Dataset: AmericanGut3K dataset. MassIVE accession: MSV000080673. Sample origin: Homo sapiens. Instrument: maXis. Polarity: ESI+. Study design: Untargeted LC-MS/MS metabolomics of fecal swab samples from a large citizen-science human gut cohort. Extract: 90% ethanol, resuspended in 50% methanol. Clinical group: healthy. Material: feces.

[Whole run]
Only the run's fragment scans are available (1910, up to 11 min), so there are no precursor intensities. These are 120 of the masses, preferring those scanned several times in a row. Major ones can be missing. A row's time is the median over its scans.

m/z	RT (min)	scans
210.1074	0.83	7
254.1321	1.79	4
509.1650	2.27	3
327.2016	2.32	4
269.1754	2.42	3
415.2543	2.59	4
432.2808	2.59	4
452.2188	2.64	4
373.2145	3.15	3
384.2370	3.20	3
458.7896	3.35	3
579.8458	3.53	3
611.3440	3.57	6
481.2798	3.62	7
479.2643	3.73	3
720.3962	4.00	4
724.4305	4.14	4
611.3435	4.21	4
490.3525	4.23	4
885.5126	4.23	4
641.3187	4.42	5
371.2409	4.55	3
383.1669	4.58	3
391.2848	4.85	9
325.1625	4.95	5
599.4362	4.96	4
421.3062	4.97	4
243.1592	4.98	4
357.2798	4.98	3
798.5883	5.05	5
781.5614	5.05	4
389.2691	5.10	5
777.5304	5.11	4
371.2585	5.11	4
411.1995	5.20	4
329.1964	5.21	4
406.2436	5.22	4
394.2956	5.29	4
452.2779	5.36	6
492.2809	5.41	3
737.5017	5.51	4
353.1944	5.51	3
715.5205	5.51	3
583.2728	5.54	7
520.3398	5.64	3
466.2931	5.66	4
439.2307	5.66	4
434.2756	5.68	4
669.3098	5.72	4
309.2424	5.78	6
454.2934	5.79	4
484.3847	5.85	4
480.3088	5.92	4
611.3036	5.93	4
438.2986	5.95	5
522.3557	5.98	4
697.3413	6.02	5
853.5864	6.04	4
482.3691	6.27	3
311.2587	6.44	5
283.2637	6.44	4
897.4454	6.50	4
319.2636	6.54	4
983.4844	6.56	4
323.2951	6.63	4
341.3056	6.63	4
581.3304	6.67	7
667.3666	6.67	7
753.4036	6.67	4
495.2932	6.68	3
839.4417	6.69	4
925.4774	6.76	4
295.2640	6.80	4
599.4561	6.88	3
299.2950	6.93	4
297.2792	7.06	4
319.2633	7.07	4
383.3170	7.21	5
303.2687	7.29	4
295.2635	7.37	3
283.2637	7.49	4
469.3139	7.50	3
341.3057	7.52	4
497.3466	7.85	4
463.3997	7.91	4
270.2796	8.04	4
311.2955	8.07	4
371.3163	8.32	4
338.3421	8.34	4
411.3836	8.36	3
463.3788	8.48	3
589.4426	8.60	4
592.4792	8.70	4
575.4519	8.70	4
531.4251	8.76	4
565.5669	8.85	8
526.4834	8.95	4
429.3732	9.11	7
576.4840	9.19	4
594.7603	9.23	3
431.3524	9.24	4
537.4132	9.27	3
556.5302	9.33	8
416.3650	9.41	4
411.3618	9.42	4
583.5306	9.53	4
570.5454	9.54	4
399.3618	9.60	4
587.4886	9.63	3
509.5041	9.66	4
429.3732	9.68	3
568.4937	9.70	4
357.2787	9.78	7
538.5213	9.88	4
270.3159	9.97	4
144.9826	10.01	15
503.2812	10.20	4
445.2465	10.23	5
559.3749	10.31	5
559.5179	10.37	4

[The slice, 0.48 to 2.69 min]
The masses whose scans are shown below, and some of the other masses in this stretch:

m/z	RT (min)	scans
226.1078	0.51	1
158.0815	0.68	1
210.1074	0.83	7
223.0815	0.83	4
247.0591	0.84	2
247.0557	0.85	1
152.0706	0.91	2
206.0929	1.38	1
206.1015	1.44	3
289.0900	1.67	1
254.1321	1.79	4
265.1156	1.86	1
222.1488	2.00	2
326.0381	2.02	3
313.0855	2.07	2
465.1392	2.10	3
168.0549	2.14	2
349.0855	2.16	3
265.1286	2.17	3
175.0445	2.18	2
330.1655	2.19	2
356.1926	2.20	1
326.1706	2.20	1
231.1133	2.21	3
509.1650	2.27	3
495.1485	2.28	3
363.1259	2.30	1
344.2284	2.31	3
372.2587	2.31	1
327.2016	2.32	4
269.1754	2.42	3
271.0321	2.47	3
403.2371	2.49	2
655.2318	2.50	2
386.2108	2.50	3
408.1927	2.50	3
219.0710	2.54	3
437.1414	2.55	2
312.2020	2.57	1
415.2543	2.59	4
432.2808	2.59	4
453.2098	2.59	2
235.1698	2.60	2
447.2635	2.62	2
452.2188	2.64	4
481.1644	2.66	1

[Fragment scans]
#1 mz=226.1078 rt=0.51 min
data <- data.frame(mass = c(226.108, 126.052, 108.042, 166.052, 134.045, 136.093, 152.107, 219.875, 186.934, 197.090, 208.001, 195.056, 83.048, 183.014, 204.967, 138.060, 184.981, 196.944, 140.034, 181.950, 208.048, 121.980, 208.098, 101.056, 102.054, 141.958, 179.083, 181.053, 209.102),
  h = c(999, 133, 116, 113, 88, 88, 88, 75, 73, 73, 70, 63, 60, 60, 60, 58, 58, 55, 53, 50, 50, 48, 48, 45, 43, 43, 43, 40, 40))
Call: Best ion formula, uncertain: C11H16NO4+.

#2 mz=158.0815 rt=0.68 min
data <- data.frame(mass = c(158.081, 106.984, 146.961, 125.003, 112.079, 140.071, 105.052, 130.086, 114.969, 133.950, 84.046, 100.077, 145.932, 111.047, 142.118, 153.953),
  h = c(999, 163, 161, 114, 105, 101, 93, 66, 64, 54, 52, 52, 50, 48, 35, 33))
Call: Best ion formula, uncertain: C7H12NO3+.

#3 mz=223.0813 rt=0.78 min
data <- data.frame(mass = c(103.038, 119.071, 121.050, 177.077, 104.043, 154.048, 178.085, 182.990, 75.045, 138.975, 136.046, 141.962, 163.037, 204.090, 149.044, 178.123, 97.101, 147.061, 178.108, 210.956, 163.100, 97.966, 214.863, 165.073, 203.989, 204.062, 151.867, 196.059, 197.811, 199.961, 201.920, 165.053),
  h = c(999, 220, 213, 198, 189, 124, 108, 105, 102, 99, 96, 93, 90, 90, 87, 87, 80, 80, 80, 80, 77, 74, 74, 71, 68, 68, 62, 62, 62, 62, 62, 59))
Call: Best ion formula, uncertain: C8H15O7+.

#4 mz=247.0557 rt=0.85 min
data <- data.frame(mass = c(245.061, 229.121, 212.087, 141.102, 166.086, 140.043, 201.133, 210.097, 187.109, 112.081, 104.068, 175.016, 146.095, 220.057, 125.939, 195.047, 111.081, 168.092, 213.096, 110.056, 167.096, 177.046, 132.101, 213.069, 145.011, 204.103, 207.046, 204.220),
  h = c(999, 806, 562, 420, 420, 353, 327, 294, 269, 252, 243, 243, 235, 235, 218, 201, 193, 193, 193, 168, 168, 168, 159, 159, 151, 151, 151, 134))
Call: Losses from the precursor: H2S to 213.069.

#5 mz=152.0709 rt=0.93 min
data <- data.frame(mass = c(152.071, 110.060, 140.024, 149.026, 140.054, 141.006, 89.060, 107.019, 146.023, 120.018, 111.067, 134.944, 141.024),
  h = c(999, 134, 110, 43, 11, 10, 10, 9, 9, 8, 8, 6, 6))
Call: [M+H]+ of C8H9NO2; a weak lead is Acetaminophen, CC(=O)Nc1ccc(O)cc1 or something close to it.

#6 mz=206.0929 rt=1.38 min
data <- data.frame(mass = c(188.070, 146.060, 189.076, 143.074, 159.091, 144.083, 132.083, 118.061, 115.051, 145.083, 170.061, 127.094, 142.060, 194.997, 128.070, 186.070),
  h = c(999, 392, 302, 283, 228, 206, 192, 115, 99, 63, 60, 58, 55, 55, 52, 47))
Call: Best ion formula, uncertain: C10H12N3O2+. Some main peaks are unassigned, so the spectrum may be mixed.

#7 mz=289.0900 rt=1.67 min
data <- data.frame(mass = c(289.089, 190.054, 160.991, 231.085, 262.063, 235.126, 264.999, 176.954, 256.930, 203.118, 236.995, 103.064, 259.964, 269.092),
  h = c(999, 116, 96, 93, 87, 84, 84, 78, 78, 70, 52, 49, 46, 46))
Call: Best ion formula, uncertain: C10H18NaO8+. Another ion of the same compound would help confirm this.

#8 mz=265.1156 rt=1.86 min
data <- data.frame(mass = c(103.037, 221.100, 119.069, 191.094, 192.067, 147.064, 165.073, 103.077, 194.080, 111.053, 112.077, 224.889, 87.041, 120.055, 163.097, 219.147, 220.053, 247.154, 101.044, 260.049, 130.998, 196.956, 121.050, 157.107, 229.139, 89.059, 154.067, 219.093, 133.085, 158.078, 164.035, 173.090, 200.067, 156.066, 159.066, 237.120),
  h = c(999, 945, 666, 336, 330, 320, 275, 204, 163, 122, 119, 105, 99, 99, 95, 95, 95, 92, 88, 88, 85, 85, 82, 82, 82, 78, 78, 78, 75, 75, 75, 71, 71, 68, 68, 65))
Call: Best ion formula, uncertain: C11H18N2NaO4+. Another ion of the same compound would help confirm this.

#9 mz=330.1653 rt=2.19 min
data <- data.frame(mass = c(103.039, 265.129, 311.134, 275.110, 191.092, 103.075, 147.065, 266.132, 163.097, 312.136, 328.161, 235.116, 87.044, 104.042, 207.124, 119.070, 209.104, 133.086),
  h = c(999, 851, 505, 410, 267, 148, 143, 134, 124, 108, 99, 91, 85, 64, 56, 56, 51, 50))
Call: Fragments with one fitting formula: 163.097 C7H15O4+, 147.065 C6H11O4+, 119.070 C5H11O3+, 103.039 C4H7O3+, 87.044 C4H7O2+.

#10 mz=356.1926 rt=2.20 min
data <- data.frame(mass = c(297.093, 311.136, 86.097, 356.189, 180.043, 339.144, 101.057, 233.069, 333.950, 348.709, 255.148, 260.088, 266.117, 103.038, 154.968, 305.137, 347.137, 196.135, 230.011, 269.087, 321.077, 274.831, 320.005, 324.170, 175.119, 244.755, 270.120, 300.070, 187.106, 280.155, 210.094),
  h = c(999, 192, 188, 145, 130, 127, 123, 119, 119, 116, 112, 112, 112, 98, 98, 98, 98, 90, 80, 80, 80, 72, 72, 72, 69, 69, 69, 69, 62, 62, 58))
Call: Losses from the precursor: C2H7N to 311.136. Fragments with one fitting formula: 86.097 C5H12N+. Possible markers: 86.097 (leucine or isoleucine immonium).

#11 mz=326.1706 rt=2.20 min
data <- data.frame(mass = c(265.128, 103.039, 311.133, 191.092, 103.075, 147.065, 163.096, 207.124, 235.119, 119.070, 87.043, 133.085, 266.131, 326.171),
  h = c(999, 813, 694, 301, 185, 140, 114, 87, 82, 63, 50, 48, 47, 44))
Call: Fragments with one fitting formula: 119.070 C5H11O3+, 103.075 C5H11O2+, 103.039 C4H7O3+.

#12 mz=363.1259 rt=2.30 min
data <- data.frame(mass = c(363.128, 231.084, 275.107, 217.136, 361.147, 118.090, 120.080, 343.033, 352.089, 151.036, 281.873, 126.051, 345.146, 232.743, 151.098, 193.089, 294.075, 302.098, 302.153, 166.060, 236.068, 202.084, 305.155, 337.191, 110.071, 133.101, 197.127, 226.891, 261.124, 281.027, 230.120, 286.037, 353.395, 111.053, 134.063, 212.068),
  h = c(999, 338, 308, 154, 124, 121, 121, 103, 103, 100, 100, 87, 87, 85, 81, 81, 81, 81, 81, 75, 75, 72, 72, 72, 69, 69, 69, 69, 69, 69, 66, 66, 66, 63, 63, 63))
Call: Losses from the precursor: C5H8O4 to 231.084. Fragments with one fitting formula: 151.098 C7H11N4+, 133.101 C10H13+, 110.071 C5H8N3+. Possible markers: 110.071 (histidine immonium).

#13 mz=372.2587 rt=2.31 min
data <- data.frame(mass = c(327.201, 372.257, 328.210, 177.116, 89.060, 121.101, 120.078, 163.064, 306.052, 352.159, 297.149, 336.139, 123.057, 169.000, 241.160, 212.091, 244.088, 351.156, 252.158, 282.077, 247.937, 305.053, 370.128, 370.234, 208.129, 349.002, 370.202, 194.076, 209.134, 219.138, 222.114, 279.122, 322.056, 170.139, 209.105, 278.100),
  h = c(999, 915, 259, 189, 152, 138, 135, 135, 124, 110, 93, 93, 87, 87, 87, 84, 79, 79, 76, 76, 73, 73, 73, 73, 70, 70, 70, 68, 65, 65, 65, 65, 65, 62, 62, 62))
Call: Losses from the precursor: C2H7N to 327.201. Fragments with one fitting formula: 121.101 C9H13+.

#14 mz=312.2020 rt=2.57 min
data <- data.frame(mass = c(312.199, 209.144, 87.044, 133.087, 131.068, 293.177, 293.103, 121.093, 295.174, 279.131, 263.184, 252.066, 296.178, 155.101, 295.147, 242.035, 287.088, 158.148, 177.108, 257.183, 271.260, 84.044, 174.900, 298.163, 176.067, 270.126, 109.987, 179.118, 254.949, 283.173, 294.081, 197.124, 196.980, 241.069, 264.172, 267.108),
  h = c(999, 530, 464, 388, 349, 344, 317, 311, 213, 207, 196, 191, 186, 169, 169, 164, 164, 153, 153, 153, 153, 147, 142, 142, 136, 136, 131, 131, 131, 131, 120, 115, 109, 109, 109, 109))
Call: Composition C13H30NO7+; not identified further. This scan alone may not settle the call.

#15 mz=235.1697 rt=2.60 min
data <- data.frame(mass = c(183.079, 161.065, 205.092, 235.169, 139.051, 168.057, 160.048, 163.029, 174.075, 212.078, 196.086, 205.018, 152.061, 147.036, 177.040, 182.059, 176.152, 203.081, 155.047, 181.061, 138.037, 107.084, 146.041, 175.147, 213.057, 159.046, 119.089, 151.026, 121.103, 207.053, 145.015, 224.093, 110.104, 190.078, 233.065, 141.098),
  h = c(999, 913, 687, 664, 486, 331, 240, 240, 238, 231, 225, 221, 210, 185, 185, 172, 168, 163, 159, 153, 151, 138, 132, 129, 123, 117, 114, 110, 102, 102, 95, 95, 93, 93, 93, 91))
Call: Best ion formula, uncertain: C15H23O2+. This scan alone may not settle the call.

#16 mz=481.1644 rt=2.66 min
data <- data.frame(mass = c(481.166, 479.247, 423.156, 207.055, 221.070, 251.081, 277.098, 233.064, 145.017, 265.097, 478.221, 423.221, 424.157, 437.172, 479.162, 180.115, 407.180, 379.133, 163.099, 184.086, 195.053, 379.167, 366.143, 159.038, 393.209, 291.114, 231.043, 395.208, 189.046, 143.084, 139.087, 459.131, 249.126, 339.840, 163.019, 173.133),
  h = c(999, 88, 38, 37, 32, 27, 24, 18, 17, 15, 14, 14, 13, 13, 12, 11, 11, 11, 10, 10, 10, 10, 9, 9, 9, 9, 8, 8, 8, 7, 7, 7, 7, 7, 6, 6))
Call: Fragments with one fitting formula: 173.133 C13H17+, 139.087 C7H11N2O+.

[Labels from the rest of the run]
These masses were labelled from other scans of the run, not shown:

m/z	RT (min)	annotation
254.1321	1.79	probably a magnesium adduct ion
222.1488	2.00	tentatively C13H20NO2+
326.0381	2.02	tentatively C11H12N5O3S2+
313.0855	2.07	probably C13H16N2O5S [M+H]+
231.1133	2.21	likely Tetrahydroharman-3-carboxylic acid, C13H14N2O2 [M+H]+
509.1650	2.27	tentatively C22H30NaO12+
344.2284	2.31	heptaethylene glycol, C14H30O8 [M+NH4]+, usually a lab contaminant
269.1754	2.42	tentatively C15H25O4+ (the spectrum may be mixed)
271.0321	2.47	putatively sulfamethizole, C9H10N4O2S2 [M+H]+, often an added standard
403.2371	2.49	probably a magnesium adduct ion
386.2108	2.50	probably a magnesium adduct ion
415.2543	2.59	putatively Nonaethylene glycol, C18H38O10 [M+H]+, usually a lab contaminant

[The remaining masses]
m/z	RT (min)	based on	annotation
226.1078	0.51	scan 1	tentatively C11H16NO4+
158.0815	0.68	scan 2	tentatively C7H12NO3+
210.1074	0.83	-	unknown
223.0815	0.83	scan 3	tentatively C8H15O7+
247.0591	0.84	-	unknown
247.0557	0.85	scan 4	unknown
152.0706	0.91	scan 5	tentatively Acetaminophen or an isomer, C8H9NO2 [M+H]+
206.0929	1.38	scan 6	tentatively C10H12N3O2+ (the spectrum may be mixed)
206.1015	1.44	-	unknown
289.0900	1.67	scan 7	tentatively C10H18NaO8+
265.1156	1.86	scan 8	tentatively C11H18N2NaO4+
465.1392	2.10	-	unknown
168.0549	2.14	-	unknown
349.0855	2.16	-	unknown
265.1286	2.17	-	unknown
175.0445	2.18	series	probably an ethoxylated polymer, in a series with steps of C2H4O
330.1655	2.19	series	probably an ethoxylated polymer, in a series with steps of C2H4O
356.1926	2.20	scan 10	unknown
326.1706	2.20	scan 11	unknown
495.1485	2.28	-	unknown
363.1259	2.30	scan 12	unknown
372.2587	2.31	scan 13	unknown
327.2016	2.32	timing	probably [M+H]+ of the molecule that gives 344.2284 (heptaethylene glycol), usually a lab contaminant
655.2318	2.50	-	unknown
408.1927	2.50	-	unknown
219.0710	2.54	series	probably an ethoxylated polymer, in a series with steps of C2H4O
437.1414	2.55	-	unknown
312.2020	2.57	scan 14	probably C13H30NO7+
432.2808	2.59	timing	probably [M+NH4]+ of the molecule that gives 415.2543 (putatively Nonaethylene glycol), usually a lab contaminant
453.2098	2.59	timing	probably [M+K]+ of the molecule that gives 415.2543 (putatively Nonaethylene glycol), usually a lab contaminant
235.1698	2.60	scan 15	tentatively C15H23O2+
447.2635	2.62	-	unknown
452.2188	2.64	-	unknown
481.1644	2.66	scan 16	unknown

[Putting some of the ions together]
- At 2.31 min, 2 masses probably come from one molecule, heptaethylene glycol (C14H30O8), usually a lab contaminant: 344.2284 [M+NH4]+ and 327.2016 [M+H]+.
- At 2.59 min, 3 masses probably come from one molecule, putatively Nonaethylene glycol (C18H38O10), usually a lab contaminant: 415.2543 [M+H]+, 432.2808 [M+NH4]+ and 453.2098 [M+K]+.